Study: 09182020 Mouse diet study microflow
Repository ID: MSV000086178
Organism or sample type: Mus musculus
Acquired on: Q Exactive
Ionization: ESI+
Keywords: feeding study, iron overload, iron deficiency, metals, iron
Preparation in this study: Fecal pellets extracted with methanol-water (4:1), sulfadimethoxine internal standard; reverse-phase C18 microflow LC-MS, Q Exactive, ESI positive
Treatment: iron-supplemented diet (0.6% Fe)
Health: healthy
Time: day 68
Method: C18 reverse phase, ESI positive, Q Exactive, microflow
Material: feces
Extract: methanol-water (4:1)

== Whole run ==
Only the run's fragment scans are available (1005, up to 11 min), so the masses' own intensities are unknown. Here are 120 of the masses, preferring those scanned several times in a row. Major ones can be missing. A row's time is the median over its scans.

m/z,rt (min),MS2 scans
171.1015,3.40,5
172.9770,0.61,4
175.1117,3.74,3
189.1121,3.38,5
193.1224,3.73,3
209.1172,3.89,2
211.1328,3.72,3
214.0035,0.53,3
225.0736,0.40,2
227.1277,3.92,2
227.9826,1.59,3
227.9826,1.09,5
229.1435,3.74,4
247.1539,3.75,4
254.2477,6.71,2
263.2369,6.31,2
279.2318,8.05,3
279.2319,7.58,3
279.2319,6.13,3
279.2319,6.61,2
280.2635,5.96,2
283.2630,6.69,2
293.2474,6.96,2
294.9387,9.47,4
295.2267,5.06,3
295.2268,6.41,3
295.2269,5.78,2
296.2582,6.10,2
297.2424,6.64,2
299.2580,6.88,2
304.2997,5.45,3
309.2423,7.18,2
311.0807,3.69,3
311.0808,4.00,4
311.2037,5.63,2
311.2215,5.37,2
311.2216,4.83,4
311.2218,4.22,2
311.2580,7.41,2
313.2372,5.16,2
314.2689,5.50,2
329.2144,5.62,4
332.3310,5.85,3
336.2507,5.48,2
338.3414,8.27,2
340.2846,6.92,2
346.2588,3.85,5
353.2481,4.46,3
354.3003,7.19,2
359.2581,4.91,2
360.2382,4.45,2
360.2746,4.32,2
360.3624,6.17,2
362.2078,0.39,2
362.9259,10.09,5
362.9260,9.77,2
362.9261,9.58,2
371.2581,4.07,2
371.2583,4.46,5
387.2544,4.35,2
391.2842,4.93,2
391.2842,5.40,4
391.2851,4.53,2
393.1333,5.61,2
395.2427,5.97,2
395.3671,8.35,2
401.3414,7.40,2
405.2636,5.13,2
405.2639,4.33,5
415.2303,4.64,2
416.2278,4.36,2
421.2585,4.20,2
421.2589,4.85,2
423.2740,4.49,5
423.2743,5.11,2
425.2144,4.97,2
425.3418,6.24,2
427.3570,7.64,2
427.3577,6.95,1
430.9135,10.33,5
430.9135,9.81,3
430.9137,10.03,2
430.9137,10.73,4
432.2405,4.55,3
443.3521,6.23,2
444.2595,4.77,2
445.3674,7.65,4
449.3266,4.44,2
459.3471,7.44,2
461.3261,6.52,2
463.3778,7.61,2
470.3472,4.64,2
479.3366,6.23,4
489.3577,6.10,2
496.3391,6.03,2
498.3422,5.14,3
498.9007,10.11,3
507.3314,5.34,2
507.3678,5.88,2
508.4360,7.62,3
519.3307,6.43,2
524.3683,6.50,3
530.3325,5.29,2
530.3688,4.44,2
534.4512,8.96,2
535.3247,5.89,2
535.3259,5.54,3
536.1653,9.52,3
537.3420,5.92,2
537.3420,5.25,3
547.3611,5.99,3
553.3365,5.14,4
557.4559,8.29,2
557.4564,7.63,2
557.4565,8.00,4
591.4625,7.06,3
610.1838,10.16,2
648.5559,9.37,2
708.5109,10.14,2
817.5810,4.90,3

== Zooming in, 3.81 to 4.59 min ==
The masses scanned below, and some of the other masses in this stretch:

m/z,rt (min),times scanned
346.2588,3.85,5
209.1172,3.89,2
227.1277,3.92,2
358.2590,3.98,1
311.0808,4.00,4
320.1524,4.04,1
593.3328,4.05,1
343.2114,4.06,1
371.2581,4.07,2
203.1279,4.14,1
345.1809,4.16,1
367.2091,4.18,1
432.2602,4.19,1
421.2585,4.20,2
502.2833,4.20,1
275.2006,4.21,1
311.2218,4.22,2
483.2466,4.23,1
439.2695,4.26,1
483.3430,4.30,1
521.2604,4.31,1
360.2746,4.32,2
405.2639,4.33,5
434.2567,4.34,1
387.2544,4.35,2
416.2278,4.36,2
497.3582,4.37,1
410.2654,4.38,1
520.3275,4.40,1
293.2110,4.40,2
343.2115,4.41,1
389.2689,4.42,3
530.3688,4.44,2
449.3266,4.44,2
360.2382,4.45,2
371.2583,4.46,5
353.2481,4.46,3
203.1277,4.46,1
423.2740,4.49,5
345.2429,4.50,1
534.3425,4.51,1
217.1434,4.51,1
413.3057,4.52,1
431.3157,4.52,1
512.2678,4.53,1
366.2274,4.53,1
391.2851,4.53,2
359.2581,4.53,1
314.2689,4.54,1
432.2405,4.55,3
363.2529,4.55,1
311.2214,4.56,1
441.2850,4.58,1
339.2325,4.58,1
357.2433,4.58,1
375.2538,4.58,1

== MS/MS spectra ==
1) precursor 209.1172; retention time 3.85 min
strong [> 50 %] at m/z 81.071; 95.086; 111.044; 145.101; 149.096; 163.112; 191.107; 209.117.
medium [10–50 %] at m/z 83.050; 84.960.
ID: The ion is C12H17O3+.
Peaks: 81.071 = C6H9+ | 83.050 = C5H7O+ | 95.086 = C7H11+ | 111.044 = C6H7O2+ (loss of C6H10O) | 149.096 = C10H13O+ (loss of C2H4O2) | 163.112 = C11H15O+ (loss of CH2O2) | 191.107 = C12H15O2+ (loss of H2O) | 209.117 = C12H17O3+ precursor

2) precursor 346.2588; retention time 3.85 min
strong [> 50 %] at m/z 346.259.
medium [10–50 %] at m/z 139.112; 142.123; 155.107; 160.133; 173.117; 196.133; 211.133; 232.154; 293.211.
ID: Likely formula C18H35NO5 ([M+H]+, ion C18H36NO5+).
Peaks: 139.112 = C9H15O+ | 142.123 = C8H16NO+ | 155.107 = C9H15O2+ | 160.133 = C8H18NO2+ | 173.117 = C9H17O3+ | 232.154 = C11H22NO4+ | 293.211 = C18H29O3+ (loss of 2 H2O + NH3) | 346.259 = C18H36NO5+ precursor

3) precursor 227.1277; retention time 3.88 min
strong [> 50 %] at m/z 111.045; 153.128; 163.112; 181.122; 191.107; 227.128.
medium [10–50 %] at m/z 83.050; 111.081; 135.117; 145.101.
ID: The ion is C12H19O4+.
Peaks: 83.050 = C5H7O+ | 111.045 = C6H7O2+ | 111.081 = C7H11O+ | 153.128 = C10H17O+ (loss of C2H2O3) | 163.112 = C11H15O+ (loss of CH2O2 + H2O) | 181.122 = C11H17O2+ (loss of CH2O2) | 191.107 = C12H15O2+ (loss of 2 H2O) | 227.128 = C12H19O4+ precursor

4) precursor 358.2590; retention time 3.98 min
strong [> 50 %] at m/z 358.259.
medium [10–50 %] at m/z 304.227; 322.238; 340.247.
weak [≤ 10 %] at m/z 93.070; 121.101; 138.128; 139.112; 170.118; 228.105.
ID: Likely formula C19H35NO5 ([M+H]+, ion C19H36NO5+).
Peaks: 93.070 = C7H9+ | 138.128 = C9H16N+ | 139.112 = C9H15O+ | 170.118 = C9H16NO2+ | 322.238 = C19H32NO3+ (loss of 2 H2O) | 358.259 = C19H36NO5+ precursor

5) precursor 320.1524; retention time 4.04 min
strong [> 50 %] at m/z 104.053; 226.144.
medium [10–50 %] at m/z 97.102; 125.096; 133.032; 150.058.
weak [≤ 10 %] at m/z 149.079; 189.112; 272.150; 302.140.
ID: Likely formula C14H25NO5S ([M+H]+, ion C14H26NO5S+). Class: Carboxylic acids and derivatives.
Peaks: 97.102 = C7H13+ | 104.053 = C4H10NS+ | 125.096 = C8H13O+ | 133.032 = C5H9O2S+ | 150.058 = C5H12NO2S+ | 226.144 = C12H20NO3+ (loss of C2H6O2S) | 272.150 = C13H22NO5+ (loss of CH4S)
Chance of each structure for C14H25NO5S [M+H]+: CSCCC(NC(=O)CCCCCCCC(=O)O)C(=O)O (in silico) (22%) | something else (78%)

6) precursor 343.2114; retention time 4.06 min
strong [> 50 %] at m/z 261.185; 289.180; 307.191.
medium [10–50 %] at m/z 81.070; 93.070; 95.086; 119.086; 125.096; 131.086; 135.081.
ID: Likely formula C18H30O6 ([M+H]+, ion C18H31O6+).
Peaks: 81.070 = C6H9+ | 93.070 = C7H9+ | 95.086 = C7H11+ | 119.086 = C9H11+ | 125.096 = C8H13O+ | 131.086 = C10H11+ | 135.081 = C9H11O+ | 261.185 = C17H25O2+ | 289.180 = C18H25O3+ (loss of 3 H2O) | 307.191 = C18H27O4+ (loss of 2 H2O)

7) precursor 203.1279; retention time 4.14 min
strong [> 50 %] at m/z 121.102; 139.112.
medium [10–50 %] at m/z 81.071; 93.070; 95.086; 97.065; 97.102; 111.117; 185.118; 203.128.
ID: Tentative: Sebacic acid (C10H18O4, [M+H]+), O=C(O)CCCCCCCCC(=O)O, or a close isomer. Belongs to Lipids and lipid-like molecules > Fatty Acyls.
Peaks: 81.071 = C6H9+ | 93.070 = C7H9+ | 95.086 = C7H11+ | 97.065 = C6H9O+ | 97.102 = C7H13+ | 111.117 = C8H15+ (loss of C2H4O4) | 139.112 = C9H15O+ (loss of CH2O2 + H2O) | 203.128 = C10H19O4+ precursor

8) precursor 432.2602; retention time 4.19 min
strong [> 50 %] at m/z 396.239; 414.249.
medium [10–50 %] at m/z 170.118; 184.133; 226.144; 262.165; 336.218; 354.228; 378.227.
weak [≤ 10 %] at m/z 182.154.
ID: Tentative formulas, best first: C21H38NO8+, score 0.71. If C21H38NO8+: peaks explained: 414.249 C21H36NO7+, 396.239 C21H34NO6+, 378.227 C21H32NO5+, 354.228 C19H32NO5+, 336.218 C19H30NO4+, 262.165 C12H24NO5+, 226.144 C12H20NO3+, 184.133 C10H18NO2+, 182.154 C11H20NO+, 170.118 C9H16NO2+.

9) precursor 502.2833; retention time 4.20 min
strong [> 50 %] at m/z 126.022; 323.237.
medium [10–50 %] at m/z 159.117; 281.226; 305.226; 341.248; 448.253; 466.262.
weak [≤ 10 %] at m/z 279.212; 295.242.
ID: Likely formula C25H43NO7S ([M+H]+, ion C25H44NO7S+). Class: Steroids and steroid derivatives.
Peaks: 126.022 = C2H8NO3S+ | 159.117 = C12H15+ | 295.242 = C22H31+ | 305.226 = C23H29+ | 323.237 = C23H31O+ | 341.248 = C23H33O2+ | 448.253 = C25H38NO4S+ (loss of 3 H2O) | 466.262 = C25H40NO5S+ (loss of 2 H2O)
Chance of each structure for C25H43NO7S [M+H]+: CC(CC(=O)NCCS(=O)(=O)O)C1CCC2C3C(O)C(O)C4CC(O)CCC4(C)C3CCC12C (in silico) (12%) | CC(CC(=O)NCCS(=O)(=O)O)C1CCC2C3C(O)CC4CC(O)CCC4(C)C3CC(O)C12C (6%) | something else (82%)

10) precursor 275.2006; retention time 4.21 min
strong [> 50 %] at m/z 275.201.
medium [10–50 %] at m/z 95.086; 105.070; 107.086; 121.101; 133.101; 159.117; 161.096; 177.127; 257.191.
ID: The ion is C18H27O2+.
Peaks: 95.086 = C7H11+ | 105.070 = C8H9+ | 107.086 = C8H11+ | 159.117 = C12H15+ | 161.096 = C11H13O+ | 177.127 = C12H17O+ (loss of C6H10O) | 257.191 = C18H25O+ (loss of H2O) | 275.201 = C18H27O2+ precursor

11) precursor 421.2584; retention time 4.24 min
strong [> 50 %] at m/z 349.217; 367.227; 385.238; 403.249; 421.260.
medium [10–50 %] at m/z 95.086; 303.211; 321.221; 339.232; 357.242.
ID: The ion is C24H37O6+. Class: Steroids and steroid derivatives.
Peaks: 95.086 = C7H11+ | 303.211 = C23H27+ | 321.221 = C23H29O+ | 339.232 = C23H31O2+ | 349.217 = C24H29O2+ | 367.227 = C24H31O3+ (loss of 3 H2O) | 385.238 = C24H33O4+ (loss of 2 H2O) | 403.249 = C24H35O5+ (loss of H2O) | 421.260 = C24H37O6+ precursor

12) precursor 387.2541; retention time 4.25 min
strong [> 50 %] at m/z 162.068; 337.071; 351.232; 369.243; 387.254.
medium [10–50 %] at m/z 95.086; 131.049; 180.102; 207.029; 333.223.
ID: The ion is C24H35O4+. Class: Steroids and steroid derivatives.
Peaks: 95.086 = C7H11+ | 131.049 = C9H7O+ | 162.068 = C10H10O2+• | 333.223 = C24H29O+ (loss of 3 H2O) | 351.232 = C24H31O2+ (loss of 2 H2O) | 369.243 = C24H33O3+ (loss of H2O) | 387.254 = C24H35O4+ precursor

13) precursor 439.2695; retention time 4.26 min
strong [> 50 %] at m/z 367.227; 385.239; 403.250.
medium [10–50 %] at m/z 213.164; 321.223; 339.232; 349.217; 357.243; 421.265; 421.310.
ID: Likely formula C24H38O7 ([M+H]+, ion C24H39O7+). Class: Steroids and steroid derivatives.
Peaks: 213.164 = C16H21+ | 321.223 = C23H29O+ | 339.232 = C23H31O2+ | 349.217 = C24H29O2+ | 357.243 = C23H33O3+ | 367.227 = C24H31O3+ | 385.239 = C24H33O4+ (loss of 3 H2O)

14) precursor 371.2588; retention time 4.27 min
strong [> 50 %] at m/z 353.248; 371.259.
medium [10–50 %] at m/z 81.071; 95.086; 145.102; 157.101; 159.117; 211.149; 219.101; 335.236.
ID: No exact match. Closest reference: Gitoxigenin, CC12CCC(O)CC1CCC1C2CCC2(C)C(C3=CC(=O)OC3)C(O)CC12O ([M+H-H2O]+ 373.2373), shifted by -1.9793 (+CH2 -O). That gives C24H35O3+. The link is tentative.
Peaks: 81.071 = C6H9+ | 95.086 = C7H11+ | 157.101 = C12H13+ | 159.117 = C12H15+ | 211.149 = C16H19+ | 353.248 = C24H33O2+ (loss of H2O) | 371.259 = C24H35O3+ precursor

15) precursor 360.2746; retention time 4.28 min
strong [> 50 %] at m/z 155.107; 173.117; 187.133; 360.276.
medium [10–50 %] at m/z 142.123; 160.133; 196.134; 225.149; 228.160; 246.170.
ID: Likely formula C19H37NO5 ([M+H]+, ion C19H38NO5+). Class: Fatty Acyls.
Peaks: 142.123 = C8H16NO+ | 155.107 = C9H15O2+ | 160.133 = C8H18NO2+ | 173.117 = C9H17O3+ | 187.133 = C10H19O3+ | 196.134 = C11H18NO2+ | 228.160 = C12H22NO3+ | 246.170 = C12H24NO4+ | 360.276 = C19H38NO5+ precursor

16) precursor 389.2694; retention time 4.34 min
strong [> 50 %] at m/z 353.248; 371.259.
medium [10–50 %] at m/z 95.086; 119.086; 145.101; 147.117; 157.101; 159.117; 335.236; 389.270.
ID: Likely formula C24H40O6 ([M+H-2H2O]+, ion C24H37O4+). Class: Steroids and steroid derivatives.
Peaks: 95.086 = C7H11+ | 119.086 = C9H11+ | 157.101 = C12H13+ | 159.117 = C12H15+ | 353.248 = C24H33O2+ (loss of 2 H2O) | 371.259 = C24H35O3+ (loss of H2O) | 389.270 = C24H37O4+ precursor
Chance of each structure: 3beta,7alpha,12alpha-Trihydroxychol-5-en-24-oic Acid, CC(CCC(=O)O)C1CCC2C3C(O)C=C4CC(O)CCC4(C)C3CC(O)C12C as [M+H-H2O]+ (11%) | CC(CCC(=O)O)C1CCC2C3C(O)C(O)C4CC(O)CCC4(C)C3CC(O)C12C as [M+H-2H2O]+ (5%) | CC(CCC(=O)O)C1CCC2C3C(=O)C(O)C4CC(O)CCC4(C)C3CCC12C as [M+H-H2O]+ (4%) | something else (80%)

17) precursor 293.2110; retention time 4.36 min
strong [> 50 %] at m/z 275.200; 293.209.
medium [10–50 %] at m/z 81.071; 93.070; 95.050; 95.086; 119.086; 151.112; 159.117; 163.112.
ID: Mass differences fit H2O to 275.200. Fragments with one fitting formula: 163.112 C11H15O+, 159.117 C12H15+, 151.112 C10H15O+, 119.086 C9H11+, 95.086 C7H11+, 95.050 C6H7O+, 93.070 C7H9+, 81.071 C6H9+.

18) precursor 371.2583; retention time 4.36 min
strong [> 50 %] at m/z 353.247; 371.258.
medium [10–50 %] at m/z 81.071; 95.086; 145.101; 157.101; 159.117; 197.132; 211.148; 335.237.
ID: The ion is C24H35O3+. Class: Steroids and steroid derivatives.
Peaks: 81.071 = C6H9+ | 95.086 = C7H11+ | 157.101 = C12H13+ | 159.117 = C12H15+ | 197.132 = C15H17+ | 211.148 = C16H19+ | 335.237 = C24H31O+ (loss of 2 H2O) | 353.247 = C24H33O2+ (loss of H2O) | 371.258 = C24H35O3+ precursor

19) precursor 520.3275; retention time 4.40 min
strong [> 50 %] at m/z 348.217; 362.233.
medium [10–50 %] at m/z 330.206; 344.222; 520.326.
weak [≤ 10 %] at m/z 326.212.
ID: Tentative formulas, best first: C29H46NO7+, score 0.52. If C29H46NO7+: assigned ions: 362.233 C21H32NO4+, 348.217 C20H30NO4+, 344.222 C21H30NO3+, 330.206 C20H28NO3+, 326.212 C21H28NO2+.

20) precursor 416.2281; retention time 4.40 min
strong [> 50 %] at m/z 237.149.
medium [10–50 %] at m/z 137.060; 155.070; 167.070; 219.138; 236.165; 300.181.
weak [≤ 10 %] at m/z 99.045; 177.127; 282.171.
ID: Tentative composition C20H34NO8+.
Peaks: 99.045 = C5H7O2+ | 137.060 = C8H9O2+ | 155.070 = C8H11O3+ | 167.070 = C9H11O3+ | 177.127 = C12H17O+ | 219.138 = C14H19O2+ | 236.165 = C14H22NO2+ | 237.149 = C14H21O3+ | 282.171 = C15H24NO4+ | 300.181 = C15H26NO5+

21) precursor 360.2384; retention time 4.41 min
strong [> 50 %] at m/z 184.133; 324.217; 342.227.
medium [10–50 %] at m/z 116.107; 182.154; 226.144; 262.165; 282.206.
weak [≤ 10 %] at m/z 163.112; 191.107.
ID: Likely formula C18H33NO6 ([M+H]+, ion C18H34NO6+). This scan alone may not settle the call.
Peaks: 116.107 = C6H14NO+ | 163.112 = C11H15O+ | 182.154 = C11H20NO+ | 184.133 = C10H18NO2+ | 191.107 = C12H15O2+ | 226.144 = C12H20NO3+ | 262.165 = C12H24NO5+ (loss of C6H10O) | 282.206 = C16H28NO3+ (loss of C2H6O3) | 324.217 = C18H30NO4+ (loss of 2 H2O)

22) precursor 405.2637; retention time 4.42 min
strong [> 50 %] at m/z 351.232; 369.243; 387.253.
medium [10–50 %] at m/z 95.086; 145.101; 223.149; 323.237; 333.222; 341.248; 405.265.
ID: The ion is C24H37O5+. Class: Steroids and steroid derivatives.
Peaks: 95.086 = C7H11+ | 323.237 = C23H31O+ | 333.222 = C24H29O+ | 341.248 = C23H33O2+ (loss of CH2O2 + H2O) | 351.232 = C24H31O2+ (loss of 3 H2O) | 369.243 = C24H33O3+ (loss of 2 H2O) | 387.253 = C24H35O4+ (loss of H2O) | 405.265 = C24H37O5+ precursor

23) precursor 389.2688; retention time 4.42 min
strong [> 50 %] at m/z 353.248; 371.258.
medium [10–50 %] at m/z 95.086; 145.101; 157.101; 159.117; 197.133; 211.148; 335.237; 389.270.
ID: The ion is C24H37O4+. Class: Steroids and steroid derivatives.
Peaks: 95.086 = C7H11+ | 157.101 = C12H13+ | 159.117 = C12H15+ | 197.133 = C15H17+ | 211.148 = C16H19+ | 335.237 = C24H31O+ (loss of 3 H2O) | 353.248 = C24H33O2+ (loss of 2 H2O) | 371.258 = C24H35O3+ (loss of H2O) | 389.270 = C24H37O4+ precursor

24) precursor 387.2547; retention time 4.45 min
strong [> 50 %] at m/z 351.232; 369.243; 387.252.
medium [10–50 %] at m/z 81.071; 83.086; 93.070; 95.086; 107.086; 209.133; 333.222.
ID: The ion is C24H35O4+. Class: Steroids and steroid derivatives.
Peaks: 81.071 = C6H9+ | 83.086 = C6H11+ | 93.070 = C7H9+ | 95.086 = C7H11+ | 107.086 = C8H11+ | 209.133 = C16H17+ | 333.222 = C24H29O+ (loss of 3 H2O) | 351.232 = C24H31O2+ (loss of 2 H2O) | 369.243 = C24H33O3+ (loss of H2O) | 387.252 = C24H35O4+ precursor

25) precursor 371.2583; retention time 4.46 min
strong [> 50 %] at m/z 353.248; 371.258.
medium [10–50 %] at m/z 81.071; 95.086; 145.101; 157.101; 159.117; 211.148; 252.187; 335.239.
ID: The ion is C24H35O3+. Class: Steroids and steroid derivatives.
Peaks: 81.071 = C6H9+ | 95.086 = C7H11+ | 157.101 = C12H13+ | 159.117 = C12H15+ | 211.148 = C16H19+ | 252.187 = C19H24+• | 335.239 = C24H31O+ (loss of 2 H2O) | 353.248 = C24H33O2+ (loss of H2O) | 371.258 = C24H35O3+ precursor

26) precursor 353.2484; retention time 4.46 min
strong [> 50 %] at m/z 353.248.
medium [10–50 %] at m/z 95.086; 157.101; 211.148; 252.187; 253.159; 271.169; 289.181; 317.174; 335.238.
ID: Tentative composition C24H33O2+. Possibly formed in the source.
Peaks: 95.086 = C7H11+ | 157.101 = C12H13+ | 211.148 = C16H19+ | 253.159 = C18H21O+ | 271.169 = C18H23O2+ (loss of C6H10) | 335.238 = C24H31O+ (loss of H2O) | 353.248 = C24H33O2+ precursor

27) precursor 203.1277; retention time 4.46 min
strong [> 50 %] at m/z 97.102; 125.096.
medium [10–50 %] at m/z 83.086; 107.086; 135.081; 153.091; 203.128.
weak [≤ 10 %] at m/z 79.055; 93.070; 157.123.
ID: [M+H]+ of C10H18O4; best candidate, uncertain: COC(=O)CCCCCCCC(=O)O.
Peaks: 79.055 = C6H7+ | 83.086 = C6H11+ | 93.070 = C7H9+ | 97.102 = C7H13+ | 107.086 = C8H11+ | 125.096 = C8H13O+ (loss of C2H6O3) | 135.081 = C9H11O+ | 153.091 = C9H13O2+ | 157.123 = C9H17O2+ (loss of CH2O2) | 203.128 = C10H19O4+ precursor
Chance of each structure for C10H18O4 [M+H]+: COC(=O)CCCCCCCC(=O)O (66%) | Sebacic acid, O=C(O)CCCCCCCCC(=O)O (9%) | something else (25%)

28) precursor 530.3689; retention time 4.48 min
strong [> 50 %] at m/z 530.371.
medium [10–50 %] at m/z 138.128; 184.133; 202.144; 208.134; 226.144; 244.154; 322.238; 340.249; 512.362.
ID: Tentative composition C28H52NO8+.
Peaks: 138.128 = C9H16N+ | 184.133 = C10H18NO2+ | 202.144 = C10H20NO3+ | 208.134 = C12H18NO2+ | 226.144 = C12H20NO3+ | 244.154 = C12H22NO4+ | 322.238 = C19H32NO3+ | 340.249 = C19H34NO4+ | 530.371 = C28H52NO8+ precursor

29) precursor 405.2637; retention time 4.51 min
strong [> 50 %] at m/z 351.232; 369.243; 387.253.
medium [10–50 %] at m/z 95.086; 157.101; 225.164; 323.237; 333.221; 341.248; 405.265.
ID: The ion is C24H37O5+. Class: Steroids and steroid derivatives.
Peaks: 95.086 = C7H11+ | 157.101 = C12H13+ | 225.164 = C17H21+ | 323.237 = C23H31O+ | 333.221 = C24H29O+ | 341.248 = C23H33O2+ (loss of CH2O2 + H2O) | 351.232 = C24H31O2+ (loss of 3 H2O) | 369.243 = C24H33O3+ (loss of 2 H2O) | 387.253 = C24H35O4+ (loss of H2O) | 405.265 = C24H37O5+ precursor

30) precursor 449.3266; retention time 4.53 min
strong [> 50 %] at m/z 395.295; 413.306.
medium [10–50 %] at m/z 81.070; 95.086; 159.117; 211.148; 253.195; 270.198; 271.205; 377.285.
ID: The ion is C27H45O5+. Class: Steroids and steroid derivatives.
Peaks: 81.070 = C6H9+ | 95.086 = C7H11+ | 159.117 = C12H15+ | 211.148 = C16H19+ | 270.198 = C19H26O+• | 271.205 = C19H27O+ | 377.285 = C27H37O+ | 395.295 = C27H39O2+ (loss of 3 H2O) | 413.306 = C27H41O3+ (loss of 2 H2O)
Chance of each structure: CC(CCCC(C)C1C(O)CC2C3C(O)CC4CC(O)CCC4(C)C3CC(O)C21C)C(=O)O as [M+H-H2O]+ (15%) | 7beta,12alpha-Dihydroxy-3-oxo-5beta-cholestan-26-oic acid, CC(CCCC(C)C1CCC2C3C(O)CC4CC(=O)CCC4(C)C3CC(O)C12C)C(=O)O as [M+H]+ (7%) | something else (78%)

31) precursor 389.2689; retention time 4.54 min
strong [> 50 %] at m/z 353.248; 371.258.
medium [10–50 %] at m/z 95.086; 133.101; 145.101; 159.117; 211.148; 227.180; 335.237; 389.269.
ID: The ion is C24H37O4+. Class: Steroids and steroid derivatives.
Peaks: 95.086 = C7H11+ | 159.117 = C12H15+ | 211.148 = C16H19+ | 227.180 = C17H23+ | 335.237 = C24H31O+ (loss of 3 H2O) | 353.248 = C24H33O2+ (loss of 2 H2O) | 371.258 = C24H35O3+ (loss of H2O) | 389.269 = C24H37O4+ precursor

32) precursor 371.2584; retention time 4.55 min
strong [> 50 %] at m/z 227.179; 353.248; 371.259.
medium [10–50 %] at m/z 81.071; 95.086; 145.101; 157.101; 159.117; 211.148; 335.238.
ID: Level 3: related to the [M+H-2H2O]+ ion of cholic acid, CC(CCC(=O)O)C1CCC2C3C(O)CC4CC(O)CCC4(C)C3CC(O)C12C, with -H2 (-2.0157 Da). Ion formula C24H35O3+. The scaffold is a hypothesis.
Peaks: 81.071 = C6H9+ | 95.086 = C7H11+ | 157.101 = C12H13+ | 159.117 = C12H15+ | 211.148 = C16H19+ | 227.179 = C17H23+ | 335.238 = C24H31O+ (loss of 2 H2O) | 353.248 = C24H33O2+ (loss of H2O) | 371.259 = C24H35O3+ precursor

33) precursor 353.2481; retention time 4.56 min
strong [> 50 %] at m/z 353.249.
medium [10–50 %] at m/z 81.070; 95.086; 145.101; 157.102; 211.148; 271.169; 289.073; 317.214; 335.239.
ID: Tentative composition C24H33O2+. Class: Steroids and steroid derivatives.
Peaks: 81.070 = C6H9+ | 95.086 = C7H11+ | 157.102 = C12H13+ | 211.148 = C16H19+ | 271.169 = C18H23O2+ (loss of C6H10) | 335.239 = C24H31O+ (loss of H2O) | 353.249 = C24H33O2+ precursor

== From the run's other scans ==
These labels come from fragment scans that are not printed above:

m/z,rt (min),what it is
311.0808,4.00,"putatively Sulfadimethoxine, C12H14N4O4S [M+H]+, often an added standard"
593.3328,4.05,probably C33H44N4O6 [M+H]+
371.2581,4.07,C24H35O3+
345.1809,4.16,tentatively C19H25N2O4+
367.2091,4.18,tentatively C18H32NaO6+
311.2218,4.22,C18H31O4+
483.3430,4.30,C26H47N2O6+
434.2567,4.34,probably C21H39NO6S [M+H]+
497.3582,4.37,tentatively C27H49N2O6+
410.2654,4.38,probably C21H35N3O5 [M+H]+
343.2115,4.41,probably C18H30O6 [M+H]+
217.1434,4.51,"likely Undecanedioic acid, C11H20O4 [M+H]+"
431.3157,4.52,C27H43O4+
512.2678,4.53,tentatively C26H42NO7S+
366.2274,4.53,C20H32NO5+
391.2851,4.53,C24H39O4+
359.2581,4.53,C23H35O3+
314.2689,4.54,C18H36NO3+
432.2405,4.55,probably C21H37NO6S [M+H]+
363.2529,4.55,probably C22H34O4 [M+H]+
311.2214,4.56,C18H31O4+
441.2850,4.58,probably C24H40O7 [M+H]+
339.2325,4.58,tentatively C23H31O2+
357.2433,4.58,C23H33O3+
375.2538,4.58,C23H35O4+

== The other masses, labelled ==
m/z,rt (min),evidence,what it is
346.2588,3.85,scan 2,probably C18H35NO5 [M+H]+
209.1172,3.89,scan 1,C12H17O3+
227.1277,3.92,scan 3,C12H19O4+
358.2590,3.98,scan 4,probably C19H35NO5 [M+H]+
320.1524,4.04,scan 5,probably C14H25NO5S [M+H]+
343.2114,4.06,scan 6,probably C18H30O6 [M+H]+
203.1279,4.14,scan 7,"tentatively Sebacic acid or an isomer, C10H18O4 [M+H]+"
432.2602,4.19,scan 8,unlabelled
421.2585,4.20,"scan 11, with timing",probably [M+H-H2O]+ of the molecule that gives 439.2695 (C24H38O7)
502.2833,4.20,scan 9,probably C25H43NO7S [M+H]+
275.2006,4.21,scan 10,C18H27O2+
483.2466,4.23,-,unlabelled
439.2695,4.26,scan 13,probably C24H38O7 [M+H]+
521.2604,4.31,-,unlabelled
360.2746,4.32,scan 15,probably C19H37NO5 [M+H]+
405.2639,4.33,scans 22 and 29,C24H37O5+
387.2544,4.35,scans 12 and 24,C24H35O4+
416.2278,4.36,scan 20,tentatively C20H34NO8+
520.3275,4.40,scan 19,unlabelled
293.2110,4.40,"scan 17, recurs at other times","unlabelled (perhaps background, or a peak's tail)"
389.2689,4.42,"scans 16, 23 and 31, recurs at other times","probably C24H40O6 [M+H-2H2O]+ (perhaps background, or a peak's tail)"
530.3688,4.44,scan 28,tentatively C28H52NO8+
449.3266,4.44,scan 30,C27H45O5+
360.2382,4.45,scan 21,probably C18H33NO6 [M+H]+
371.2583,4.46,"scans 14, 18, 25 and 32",C24H35O3+
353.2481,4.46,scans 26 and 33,tentatively C24H33O2+
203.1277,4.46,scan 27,"tentatively COC(=O)CCCCCCCC(=O)O, C10H18O4 [M+H]+"
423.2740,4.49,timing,probably [M+H-H2O]+ of the molecule that gives 441.2850 (C24H40O7)
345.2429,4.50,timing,probably [M+H-H2O]+ of the molecule that gives 363.2529 (C22H34O4)
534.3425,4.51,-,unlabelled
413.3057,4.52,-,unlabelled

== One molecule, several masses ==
- At 4.26 min, 2 masses probably come from one molecule, C24H38O7: 439.2695 [M+H]+ and 421.2585 [M+H-H2O]+.
- At 4.55 min, 2 masses probably come from one molecule, C22H34O4: 363.2529 [M+H]+ and 345.2429 [M+H-H2O]+.
- At 4.58 min, 2 masses probably come from one molecule, C24H40O7: 441.2850 [M+H]+ and 423.2740 [M+H-H2O]+.